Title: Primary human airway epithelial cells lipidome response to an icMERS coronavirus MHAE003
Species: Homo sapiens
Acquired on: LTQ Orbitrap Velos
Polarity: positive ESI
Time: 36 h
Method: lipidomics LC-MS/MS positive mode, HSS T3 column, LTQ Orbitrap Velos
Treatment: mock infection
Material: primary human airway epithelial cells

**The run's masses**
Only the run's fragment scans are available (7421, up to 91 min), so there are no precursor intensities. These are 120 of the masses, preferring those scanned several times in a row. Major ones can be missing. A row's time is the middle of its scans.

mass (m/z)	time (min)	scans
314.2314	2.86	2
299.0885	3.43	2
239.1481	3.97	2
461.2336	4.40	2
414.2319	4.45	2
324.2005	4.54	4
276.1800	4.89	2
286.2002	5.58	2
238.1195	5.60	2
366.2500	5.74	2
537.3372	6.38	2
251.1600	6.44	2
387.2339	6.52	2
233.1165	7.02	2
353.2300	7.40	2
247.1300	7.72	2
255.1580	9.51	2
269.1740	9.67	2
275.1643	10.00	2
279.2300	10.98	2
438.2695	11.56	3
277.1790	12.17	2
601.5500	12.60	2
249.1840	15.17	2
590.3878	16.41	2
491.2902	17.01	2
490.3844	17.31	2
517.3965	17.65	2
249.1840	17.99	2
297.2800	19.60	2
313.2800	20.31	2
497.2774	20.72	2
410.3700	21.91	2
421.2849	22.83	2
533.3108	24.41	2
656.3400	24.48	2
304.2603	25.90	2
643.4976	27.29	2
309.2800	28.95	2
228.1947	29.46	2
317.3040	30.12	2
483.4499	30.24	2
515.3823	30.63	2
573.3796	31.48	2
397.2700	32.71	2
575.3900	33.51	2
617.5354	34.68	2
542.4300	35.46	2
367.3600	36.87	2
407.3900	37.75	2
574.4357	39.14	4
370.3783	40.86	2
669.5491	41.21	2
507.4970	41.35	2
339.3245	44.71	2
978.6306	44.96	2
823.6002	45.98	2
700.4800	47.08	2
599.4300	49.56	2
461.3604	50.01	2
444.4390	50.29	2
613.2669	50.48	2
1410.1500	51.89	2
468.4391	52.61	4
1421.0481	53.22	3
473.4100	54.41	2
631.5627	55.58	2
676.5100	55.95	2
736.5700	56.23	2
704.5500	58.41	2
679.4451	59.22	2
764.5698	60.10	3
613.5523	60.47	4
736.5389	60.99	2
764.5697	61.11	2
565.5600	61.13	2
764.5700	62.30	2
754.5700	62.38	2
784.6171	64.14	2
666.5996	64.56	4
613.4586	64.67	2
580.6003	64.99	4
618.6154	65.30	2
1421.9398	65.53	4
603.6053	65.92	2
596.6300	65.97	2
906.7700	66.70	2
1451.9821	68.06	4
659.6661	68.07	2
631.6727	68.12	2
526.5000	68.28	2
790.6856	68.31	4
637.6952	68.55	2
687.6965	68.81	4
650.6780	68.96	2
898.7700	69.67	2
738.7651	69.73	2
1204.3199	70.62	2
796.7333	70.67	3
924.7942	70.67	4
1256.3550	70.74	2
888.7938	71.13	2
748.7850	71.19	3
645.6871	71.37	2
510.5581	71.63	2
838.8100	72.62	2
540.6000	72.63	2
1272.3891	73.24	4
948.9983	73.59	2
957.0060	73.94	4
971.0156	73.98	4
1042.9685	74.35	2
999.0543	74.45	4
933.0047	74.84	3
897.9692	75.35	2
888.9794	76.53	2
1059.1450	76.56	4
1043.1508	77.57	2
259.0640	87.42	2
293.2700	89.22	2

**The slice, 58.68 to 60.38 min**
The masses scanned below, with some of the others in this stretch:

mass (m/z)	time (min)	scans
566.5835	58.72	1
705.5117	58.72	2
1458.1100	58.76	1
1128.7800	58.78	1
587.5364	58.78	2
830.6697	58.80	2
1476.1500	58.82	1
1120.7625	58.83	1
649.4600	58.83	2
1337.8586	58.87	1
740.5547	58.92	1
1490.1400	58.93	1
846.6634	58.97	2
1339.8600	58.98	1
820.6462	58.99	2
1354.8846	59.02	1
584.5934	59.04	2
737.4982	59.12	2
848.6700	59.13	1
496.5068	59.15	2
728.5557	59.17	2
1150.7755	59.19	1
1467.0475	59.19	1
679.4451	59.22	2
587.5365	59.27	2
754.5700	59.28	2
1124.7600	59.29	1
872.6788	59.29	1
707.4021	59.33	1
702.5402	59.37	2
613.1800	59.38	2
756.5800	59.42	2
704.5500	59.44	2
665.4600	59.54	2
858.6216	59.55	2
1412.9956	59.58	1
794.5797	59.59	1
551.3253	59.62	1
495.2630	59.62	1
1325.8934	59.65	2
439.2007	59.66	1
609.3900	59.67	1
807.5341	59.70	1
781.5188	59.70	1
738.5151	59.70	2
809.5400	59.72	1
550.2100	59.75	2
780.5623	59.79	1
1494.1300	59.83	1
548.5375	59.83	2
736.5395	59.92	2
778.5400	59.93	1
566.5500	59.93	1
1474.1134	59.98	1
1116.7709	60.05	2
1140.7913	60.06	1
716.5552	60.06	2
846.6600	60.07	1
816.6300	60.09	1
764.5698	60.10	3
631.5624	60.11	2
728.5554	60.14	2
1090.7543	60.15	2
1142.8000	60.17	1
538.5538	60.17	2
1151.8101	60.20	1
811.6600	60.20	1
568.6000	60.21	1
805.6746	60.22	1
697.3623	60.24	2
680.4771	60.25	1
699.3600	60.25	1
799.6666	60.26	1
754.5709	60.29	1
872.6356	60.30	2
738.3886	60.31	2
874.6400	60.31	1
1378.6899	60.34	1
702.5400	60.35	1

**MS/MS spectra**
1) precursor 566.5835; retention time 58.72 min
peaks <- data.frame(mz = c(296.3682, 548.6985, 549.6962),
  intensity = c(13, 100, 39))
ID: Ion formula probably C37H76NO2+. This scan alone may not settle the call.

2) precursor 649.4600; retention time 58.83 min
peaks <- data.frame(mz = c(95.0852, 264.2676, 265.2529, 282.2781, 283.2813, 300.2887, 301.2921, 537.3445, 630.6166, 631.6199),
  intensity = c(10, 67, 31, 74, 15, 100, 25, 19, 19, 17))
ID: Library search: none. Formula: undetermined. Small ions: 95.0852 C7H11+.

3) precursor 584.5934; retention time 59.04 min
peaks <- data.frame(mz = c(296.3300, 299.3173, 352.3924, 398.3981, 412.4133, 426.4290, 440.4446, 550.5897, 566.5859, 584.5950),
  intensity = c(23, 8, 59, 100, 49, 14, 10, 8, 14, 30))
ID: Ion formula probably C37H78NO3+. Confidence 0.77.
Peaks:
  m/z 296.3300 C20H42N+
  m/z 352.3924 C24H50N+
  m/z 398.3981 C25H52NO2+ loss of C12H26O
  m/z 412.4133 C26H54NO2+ loss of C11H24O
  m/z 426.4290 C27H56NO2+ loss of C10H22O
  m/z 440.4446 C28H58NO2+ loss of C9H20O
  m/z 566.5859 C37H76NO2+ loss of H2O
  m/z 584.5950 C37H78NO3+ precursor

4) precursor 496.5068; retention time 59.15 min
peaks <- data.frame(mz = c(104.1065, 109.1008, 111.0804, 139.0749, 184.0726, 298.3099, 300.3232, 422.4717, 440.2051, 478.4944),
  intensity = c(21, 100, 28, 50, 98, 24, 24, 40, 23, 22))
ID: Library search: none. Formula: undetermined. Small ions: 109.1008 C8H13+, 104.1065 C5H14NO+.

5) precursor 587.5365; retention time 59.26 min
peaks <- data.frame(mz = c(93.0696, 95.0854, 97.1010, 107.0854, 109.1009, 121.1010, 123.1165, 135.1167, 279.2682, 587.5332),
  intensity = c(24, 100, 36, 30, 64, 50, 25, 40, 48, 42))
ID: Ion formula probably C39H71O3+. Confidence 0.71.
Peaks:
  m/z 93.0696 C7H9+
  m/z 95.0854 C7H11+
  m/z 97.1010 C7H13+
  m/z 107.0854 C8H11+
  m/z 109.1009 C8H13+
  m/z 121.1010 C9H13+
  m/z 123.1165 C9H15+
  m/z 135.1167 C10H15+
  m/z 279.2682 C19H35O+
  m/z 587.5332 C39H71O3+ precursor

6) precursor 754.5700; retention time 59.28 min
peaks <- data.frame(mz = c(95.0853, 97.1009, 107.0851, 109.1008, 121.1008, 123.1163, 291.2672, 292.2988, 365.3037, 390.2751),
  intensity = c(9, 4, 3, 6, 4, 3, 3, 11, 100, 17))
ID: Composition C43H81NO7P+; not identified further. Confidence 0.99. Likely class: Glycerophospholipids.
Peaks:
  m/z 95.0853 C7H11+
  m/z 109.1008 C8H13+
  m/z 292.2988 C20H38N+
  m/z 365.3037 C23H41O3+

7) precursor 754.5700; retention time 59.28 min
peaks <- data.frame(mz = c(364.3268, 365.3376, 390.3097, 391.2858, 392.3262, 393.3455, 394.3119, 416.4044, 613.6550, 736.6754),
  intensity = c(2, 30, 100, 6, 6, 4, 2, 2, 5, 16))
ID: Composition C43H81NO7P+; not identified further. Confidence 0.97. Likely class: Glycerophospholipids. This scan alone may not settle the call.
Peaks:
  m/z 390.3097 C21H45NO3P+
  m/z 392.3262 C21H47NO3P+

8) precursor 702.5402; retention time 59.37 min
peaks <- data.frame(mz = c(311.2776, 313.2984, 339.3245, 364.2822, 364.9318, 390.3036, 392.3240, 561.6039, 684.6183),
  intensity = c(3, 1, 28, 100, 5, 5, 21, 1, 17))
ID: C39H77NO7P+; most likely C39H76NO7P as [M+H]+. No structure assigned. Confidence 0.92. Likely class: Glycerophospholipids. This scan alone may not settle the call.
Peaks:
  m/z 339.3245 C22H43O2+
  m/z 364.2822 C22H38NO3+

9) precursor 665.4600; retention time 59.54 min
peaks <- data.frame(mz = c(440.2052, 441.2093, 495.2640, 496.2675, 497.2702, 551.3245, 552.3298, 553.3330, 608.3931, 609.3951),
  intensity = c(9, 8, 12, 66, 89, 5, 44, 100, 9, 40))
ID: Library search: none. Tentative formulas, best first: C38H65O9+, score 0.24.

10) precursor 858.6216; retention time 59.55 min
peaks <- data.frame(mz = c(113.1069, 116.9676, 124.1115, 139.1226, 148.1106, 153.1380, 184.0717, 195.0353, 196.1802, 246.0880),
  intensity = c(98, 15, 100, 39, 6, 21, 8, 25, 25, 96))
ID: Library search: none. Formula: undetermined. Small ions: 153.1380 C9H17N2+, 139.1226 C8H15N2+, 124.1115 C8H14N+, 113.1069 C6H13N2+.

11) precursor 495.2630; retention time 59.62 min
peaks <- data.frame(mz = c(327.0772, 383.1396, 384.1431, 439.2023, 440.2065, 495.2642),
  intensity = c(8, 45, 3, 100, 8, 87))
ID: Tentatively tris(4-tert-butylphenyl) phosphate, CC(C)(C)c1ccc(OP(=O)(Oc2ccc(C(C)(C)C)cc2)Oc2ccc(C(C)(C)C)cc2)cc1 (C30H39O4P, [M+H]+). Confidence 0.54. Likely class: Organic phosphoric acids and derivatives.
Possible structures for C30H39O4P [M+H]+ (probability):
  tris(4-tert-butylphenyl) phosphate, CC(C)(C)c1ccc(OP(=O)(Oc2ccc(C(C)(C)C)cc2)Oc2ccc(C(C)(C)C)cc2)cc1 (54%)
  Tris(tert-butylphenyl) phosphate, CC(C)(C)c1ccccc1OP(=O)(Oc1ccccc1C(C)(C)C)Oc1ccccc1C(C)(C)C (9%)
  tris[4-(2-methylpropyl)phenyl] phosphate, CC(C)Cc1ccc(OP(=O)(Oc2ccc(CC(C)C)cc2)Oc2ccc(CC(C)C)cc2)cc1 (6%)
  something else (31%)
Peaks:
  m/z 327.0772 C18H16O4P+ loss of C12H24
  m/z 383.1396 C22H24O4P+ loss of C8H16
  m/z 439.2023 C26H32O4P+ loss of C4H8
  m/z 495.2642 C30H40O4P+ precursor

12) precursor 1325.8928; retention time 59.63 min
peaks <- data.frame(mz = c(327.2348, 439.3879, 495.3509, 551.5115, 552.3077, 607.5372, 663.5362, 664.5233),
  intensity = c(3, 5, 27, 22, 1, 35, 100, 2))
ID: Ion formula probably C84H127O8P2+. Another ion of the same compound would help confirm this. Some main peaks are unassigned, so the spectrum may be mixed.

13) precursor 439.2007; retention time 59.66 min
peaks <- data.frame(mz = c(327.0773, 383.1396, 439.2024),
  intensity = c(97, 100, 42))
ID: C26H32O4P+; most likely C26H31O4P as [M+H]+. No structure assigned. Confidence 0.78.
Peaks:
  m/z 327.0773 C18H16O4P+ loss of C8H16
  m/z 383.1396 C22H24O4P+ loss of C4H8
  m/z 439.2024 C26H32O4P+ precursor

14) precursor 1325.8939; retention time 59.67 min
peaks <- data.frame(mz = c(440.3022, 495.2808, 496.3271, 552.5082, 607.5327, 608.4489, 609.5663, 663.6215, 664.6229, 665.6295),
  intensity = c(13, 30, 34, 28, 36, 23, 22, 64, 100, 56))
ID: Ion formula probably C84H127O8P2+. Another ion of the same compound would help confirm this. Some main peaks are unassigned, so the spectrum may be mixed.

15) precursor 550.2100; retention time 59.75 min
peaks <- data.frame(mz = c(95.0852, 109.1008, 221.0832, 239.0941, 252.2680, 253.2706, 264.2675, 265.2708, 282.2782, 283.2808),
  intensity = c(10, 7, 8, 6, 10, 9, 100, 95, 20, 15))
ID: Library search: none. Formula: undetermined. Small ions: 109.1008 C8H13+, 95.0852 C7H11+.

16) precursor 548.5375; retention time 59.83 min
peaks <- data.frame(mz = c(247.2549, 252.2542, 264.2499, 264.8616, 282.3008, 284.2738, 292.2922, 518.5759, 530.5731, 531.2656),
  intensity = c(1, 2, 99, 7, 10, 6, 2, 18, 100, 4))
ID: Composition C36H70NO2+; not identified further. This scan alone may not settle the call. Some main peaks are unassigned, so the spectrum may be mixed.

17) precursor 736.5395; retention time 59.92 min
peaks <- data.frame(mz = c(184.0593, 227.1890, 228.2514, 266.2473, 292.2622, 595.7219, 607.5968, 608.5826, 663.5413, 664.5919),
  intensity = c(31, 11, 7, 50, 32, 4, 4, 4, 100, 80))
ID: Ion formula probably C51H71NNaO+. This scan alone may not settle the call.

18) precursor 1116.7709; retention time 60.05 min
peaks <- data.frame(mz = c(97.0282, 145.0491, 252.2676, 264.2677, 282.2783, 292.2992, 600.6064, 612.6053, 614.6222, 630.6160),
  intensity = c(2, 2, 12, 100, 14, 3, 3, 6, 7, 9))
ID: [M+H-H2O]+ of C60H111NO18; a weak lead is iGb3Cer d18:1/24:1, CCCCCCCCC=CCCCCCCCCCCCCCC(=O)NC(COC1OC(CO)C(OC2OC(CO)C(O)C(OC3OC(CO)C(O)C(O)C3O)C2O)C(O)C1O)C(O)C=CCCCCCCCCCCCCC or something close to it. Confidence 0.51.
Peaks:
  m/z 252.2676 C17H34N+
  m/z 264.2677 C18H34N+
  m/z 282.2783 C18H36NO+
  m/z 614.6222 C42H80NO+
  m/z 630.6160 C42H80NO2+

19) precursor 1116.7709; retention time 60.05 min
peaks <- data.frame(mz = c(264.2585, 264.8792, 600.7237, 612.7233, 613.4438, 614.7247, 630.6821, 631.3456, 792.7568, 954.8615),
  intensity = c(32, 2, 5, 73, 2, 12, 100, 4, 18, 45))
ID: Ion formula probably C60H110NO17+. This scan alone may not settle the call. Some main peaks are unassigned, so the spectrum may be mixed.

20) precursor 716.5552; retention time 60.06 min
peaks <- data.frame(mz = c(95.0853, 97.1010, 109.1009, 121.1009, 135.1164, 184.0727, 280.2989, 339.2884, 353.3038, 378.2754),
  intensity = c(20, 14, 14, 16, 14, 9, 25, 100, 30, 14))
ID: C40H79NO7P+; most likely C40H78NO7P as [M+H]+. No structure assigned. Confidence 0.98. Likely class: Glycerophospholipids.
Peaks:
  m/z 95.0853 C7H11+
  m/z 97.1010 C7H13+
  m/z 109.1009 C8H13+
  m/z 121.1009 C9H13+
  m/z 135.1164 C10H15+
  m/z 184.0727 C5H15NO4P+
  m/z 280.2989 C19H38N+
  m/z 339.2884 C21H39O3+
  m/z 353.3038 C22H41O3+

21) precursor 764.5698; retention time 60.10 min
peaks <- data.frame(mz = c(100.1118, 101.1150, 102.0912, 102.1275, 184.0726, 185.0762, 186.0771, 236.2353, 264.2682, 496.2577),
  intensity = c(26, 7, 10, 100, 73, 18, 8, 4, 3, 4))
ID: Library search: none. Formula: undetermined. Small ions: 102.1275 C6H16N+, 100.1118 C6H14N+.

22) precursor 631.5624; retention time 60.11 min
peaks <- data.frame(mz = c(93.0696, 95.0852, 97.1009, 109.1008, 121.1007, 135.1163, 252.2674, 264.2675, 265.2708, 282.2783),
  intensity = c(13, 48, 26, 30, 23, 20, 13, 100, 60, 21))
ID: Composition C41H75O4+; not identified further. This scan alone may not settle the call. Some main peaks are unassigned, so the spectrum may be mixed.

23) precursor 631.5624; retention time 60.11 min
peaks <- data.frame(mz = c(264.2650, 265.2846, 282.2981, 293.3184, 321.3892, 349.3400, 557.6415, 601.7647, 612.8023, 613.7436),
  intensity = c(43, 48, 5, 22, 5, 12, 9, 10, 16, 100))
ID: Composition C41H75O4+; not identified further. This scan alone may not settle the call. Some main peaks are unassigned, so the spectrum may be mixed.

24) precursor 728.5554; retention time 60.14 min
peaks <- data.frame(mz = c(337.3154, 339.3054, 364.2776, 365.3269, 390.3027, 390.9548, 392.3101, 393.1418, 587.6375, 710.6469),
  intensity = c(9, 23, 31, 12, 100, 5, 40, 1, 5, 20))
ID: C41H79NO7P+; most likely C41H78NO7P as [M+H]+. No structure assigned. Confidence 0.93. Likely class: Glycerophospholipids. This scan alone may not settle the call.
Peaks:
  m/z 339.3054 C25H39+

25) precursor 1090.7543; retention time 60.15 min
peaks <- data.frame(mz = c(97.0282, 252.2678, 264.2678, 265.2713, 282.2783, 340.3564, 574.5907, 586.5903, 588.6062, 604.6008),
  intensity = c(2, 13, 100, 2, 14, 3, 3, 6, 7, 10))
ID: [M+H-H2O]+ of C58H109NO18; a weak lead is CCCCCCCCCCCCCC=CC(O)C(COC1OC(COC2OC(CO)C(OC3OC(CO)C(O)C(O)C3O)C(O)C2O)C(O)C(O)C1O)NC(=O)CCCCCCCCCCCCCCCCCCCCC or something close to it. Confidence 0.53. Likely class: Sphingolipids.
Possible structures for C58H109NO18 [M+H-H2O]+ (probability):
  CCCCCCCCCCCCCC=CC(O)C(COC1OC(CO)C(OC2OC(CO)C(OC3OC(CO)C(O)C(O)C3O)C(O)C2O)C(O)C1O)NC(=O)CCCCCCCCCCCCCCCCCCCCC (5%)
  CCCCCCCCCCCCCC=CC(O)C(COC1OC(COC2OC(CO)C(OC3OC(CO)C(O)C(O)C3O)C(O)C2O)C(O)C(O)C1O)NC(=O)CCCCCCCCCCCCCCCCCCCCC (5%)
  something else (90%)
Peaks:
  m/z 252.2678 C17H34N+
  m/z 264.2678 C18H34N+
  m/z 282.2783 C18H36NO+
  m/z 604.6008 C40H78NO2+

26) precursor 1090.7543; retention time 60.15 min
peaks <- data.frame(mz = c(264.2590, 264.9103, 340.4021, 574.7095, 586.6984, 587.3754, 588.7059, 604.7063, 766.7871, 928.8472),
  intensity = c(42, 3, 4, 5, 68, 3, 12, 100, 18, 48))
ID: Composition C58H108NO17+; not identified further. This scan alone may not settle the call. Some main peaks are unassigned, so the spectrum may be mixed.

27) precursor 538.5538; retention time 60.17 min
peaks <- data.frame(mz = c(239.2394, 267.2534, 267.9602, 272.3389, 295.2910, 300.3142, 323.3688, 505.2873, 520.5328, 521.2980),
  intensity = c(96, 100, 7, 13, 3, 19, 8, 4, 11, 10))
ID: Composition C35H72NO2+; not identified further. This scan alone may not settle the call. Some main peaks are unassigned, so the spectrum may be mixed.

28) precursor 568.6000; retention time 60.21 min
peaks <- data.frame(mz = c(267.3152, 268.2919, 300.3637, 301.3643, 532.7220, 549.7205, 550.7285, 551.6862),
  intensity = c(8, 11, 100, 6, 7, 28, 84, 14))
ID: Composition C37H78NO2+; not identified further. This scan alone may not settle the call.

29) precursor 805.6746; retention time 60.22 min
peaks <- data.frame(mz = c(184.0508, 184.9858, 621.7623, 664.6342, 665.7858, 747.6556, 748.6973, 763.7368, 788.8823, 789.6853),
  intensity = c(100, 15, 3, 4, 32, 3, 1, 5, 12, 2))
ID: Ion formula probably C45H94N2O7P+. This scan alone may not settle the call. Confidence 0.79.

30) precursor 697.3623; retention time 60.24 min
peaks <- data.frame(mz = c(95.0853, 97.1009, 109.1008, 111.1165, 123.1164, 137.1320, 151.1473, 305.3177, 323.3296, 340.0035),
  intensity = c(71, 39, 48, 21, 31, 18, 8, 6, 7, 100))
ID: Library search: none. Formula: undetermined. Small ions: 151.1473 C11H19+, 137.1320 C10H17+, 123.1164 C9H15+, 111.1165 C8H15+, 109.1008 C8H13+, 97.1009 C7H13+, 95.0853 C7H11+.

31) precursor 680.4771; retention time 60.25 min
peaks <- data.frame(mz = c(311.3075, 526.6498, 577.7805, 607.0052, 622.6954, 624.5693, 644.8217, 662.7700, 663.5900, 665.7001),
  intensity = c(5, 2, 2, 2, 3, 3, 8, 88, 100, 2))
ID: Ion formula probably C42H67NO4P+. Another ion of the same compound would help confirm this. Some main peaks are unassigned, so the spectrum may be mixed.

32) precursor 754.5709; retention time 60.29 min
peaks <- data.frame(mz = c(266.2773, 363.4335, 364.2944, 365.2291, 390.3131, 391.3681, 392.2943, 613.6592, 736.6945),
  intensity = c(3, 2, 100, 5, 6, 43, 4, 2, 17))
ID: Ion formula probably C43H81NO7P+. Confidence 0.60.
Peaks:
  m/z 364.2944 C19H43NO3P+

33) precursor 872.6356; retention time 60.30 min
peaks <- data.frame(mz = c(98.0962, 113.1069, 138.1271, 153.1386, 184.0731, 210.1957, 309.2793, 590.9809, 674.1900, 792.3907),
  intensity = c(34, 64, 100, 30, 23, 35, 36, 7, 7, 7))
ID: A weak lead: PS 42:2, C48H90NO10P, [M+H]+. This scan alone may not settle the call. Confidence 0.68.
Peaks:
  m/z 98.0962 C6H12N+
  m/z 138.1271 C9H16N+
  m/z 184.0731 C5H15NO4P+
  m/z 309.2793 C20H37O2+

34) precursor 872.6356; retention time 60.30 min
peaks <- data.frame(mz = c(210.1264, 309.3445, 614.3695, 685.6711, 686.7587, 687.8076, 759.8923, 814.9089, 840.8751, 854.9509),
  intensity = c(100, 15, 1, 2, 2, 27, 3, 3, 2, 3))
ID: A weak lead: PS 42:2, C48H90NO10P, [M+H]+. This scan alone may not settle the call. Confidence 0.68.
Peaks:
  m/z 210.1264 C15H16N+

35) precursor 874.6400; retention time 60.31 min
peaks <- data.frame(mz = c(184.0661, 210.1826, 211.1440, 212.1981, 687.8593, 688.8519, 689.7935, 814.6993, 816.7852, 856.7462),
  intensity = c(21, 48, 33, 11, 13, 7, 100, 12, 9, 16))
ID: Ion formula probably C48H91NO10P+. What was isolated is the M+2 isotope of that ion.

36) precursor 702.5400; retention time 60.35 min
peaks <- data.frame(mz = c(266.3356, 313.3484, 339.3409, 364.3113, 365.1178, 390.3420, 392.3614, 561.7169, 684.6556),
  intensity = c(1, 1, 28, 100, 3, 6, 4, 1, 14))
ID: A weak lead: PE 34:0, C39H78NO8P, [M+H-H2O]+. This scan alone may not settle the call. Confidence 0.68.

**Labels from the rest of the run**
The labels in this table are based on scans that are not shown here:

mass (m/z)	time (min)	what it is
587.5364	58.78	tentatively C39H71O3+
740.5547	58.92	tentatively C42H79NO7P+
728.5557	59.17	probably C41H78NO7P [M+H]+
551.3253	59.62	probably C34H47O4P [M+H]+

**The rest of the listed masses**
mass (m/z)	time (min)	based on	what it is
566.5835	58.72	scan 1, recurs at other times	tentatively C37H76NO2+ (perhaps background, or a peak's tail)
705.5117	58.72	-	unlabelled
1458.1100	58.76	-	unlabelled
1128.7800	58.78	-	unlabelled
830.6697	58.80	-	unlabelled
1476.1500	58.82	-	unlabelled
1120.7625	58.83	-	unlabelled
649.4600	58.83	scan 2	unlabelled
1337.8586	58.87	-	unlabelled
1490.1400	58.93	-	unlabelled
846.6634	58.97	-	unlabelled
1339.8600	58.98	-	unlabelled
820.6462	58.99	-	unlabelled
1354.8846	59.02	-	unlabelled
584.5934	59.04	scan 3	tentatively C37H78NO3+
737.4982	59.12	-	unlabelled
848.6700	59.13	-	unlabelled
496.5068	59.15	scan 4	unlabelled
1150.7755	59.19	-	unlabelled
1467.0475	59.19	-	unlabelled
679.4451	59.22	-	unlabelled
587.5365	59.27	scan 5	tentatively C39H71O3+
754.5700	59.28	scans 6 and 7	C43H81NO7P+
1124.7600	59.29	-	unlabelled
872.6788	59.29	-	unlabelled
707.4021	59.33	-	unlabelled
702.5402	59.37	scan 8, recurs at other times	probably C39H76NO7P [M+H]+ (perhaps background, or a peak's tail)
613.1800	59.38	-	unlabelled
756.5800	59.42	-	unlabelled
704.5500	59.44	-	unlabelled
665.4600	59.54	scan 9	unlabelled
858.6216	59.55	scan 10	unlabelled
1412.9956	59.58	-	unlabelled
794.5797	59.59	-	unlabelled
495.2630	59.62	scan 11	tentatively tris(4-tert-butylphenyl) phosphate, C30H39O4P [M+H]+, usually a lab contaminant
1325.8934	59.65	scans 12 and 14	tentatively C84H127O8P2+ (the spectrum may be mixed)
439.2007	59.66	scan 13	probably C26H31O4P [M+H]+
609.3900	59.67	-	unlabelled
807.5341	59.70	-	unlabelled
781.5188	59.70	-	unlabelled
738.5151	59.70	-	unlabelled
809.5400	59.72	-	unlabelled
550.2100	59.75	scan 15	unlabelled
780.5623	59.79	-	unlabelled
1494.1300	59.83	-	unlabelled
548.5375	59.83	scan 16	probably C36H70NO2+ (the spectrum may be mixed)
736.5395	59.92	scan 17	tentatively C51H71NNaO+
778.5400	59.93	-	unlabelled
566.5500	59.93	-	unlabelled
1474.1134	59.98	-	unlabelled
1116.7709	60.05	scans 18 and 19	tentatively iGb3Cer d18:1/24:1 or an isomer, C60H111NO18 [M+H-H2O]+
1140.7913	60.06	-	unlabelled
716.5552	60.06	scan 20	probably C40H78NO7P [M+H]+
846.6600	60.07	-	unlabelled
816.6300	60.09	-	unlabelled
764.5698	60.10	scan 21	unlabelled
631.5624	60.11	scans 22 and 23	probably C41H75O4+ (the spectrum may be mixed)
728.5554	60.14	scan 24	probably C41H78NO7P [M+H]+
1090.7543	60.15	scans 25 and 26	tentatively CCCCCCCCCCCCCC=CC(O)C(COC1OC(COC2OC(CO)C(OC3OC(CO)C(O)C(O)C3O)C(O)C2O)C(O)C(O)C1O)NC(=O)CCCCCCCCCCCCCCCCCCCCC or an isomer, C58H109NO18 [M+H-H2O]+
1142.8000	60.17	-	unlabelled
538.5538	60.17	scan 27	probably C35H72NO2+ (the spectrum may be mixed)
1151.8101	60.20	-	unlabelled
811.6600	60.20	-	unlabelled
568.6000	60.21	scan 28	probably C37H78NO2+
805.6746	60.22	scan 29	tentatively C45H94N2O7P+
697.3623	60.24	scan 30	unlabelled
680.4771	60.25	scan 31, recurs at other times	tentatively C42H67NO4P+ (the spectrum may be mixed) (perhaps background, or a peak's tail)
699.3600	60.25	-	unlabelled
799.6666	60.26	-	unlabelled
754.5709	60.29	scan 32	tentatively C43H81NO7P+
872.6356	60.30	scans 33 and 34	tentatively PS 42:2, C48H90NO10P [M+H]+
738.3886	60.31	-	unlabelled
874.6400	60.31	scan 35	perhaps an isotope peak of C48H91NO10P+
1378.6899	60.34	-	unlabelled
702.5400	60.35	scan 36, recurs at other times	tentatively PE 34:0, C39H78NO8P [M+H-H2O]+ (perhaps background, or a peak's tail)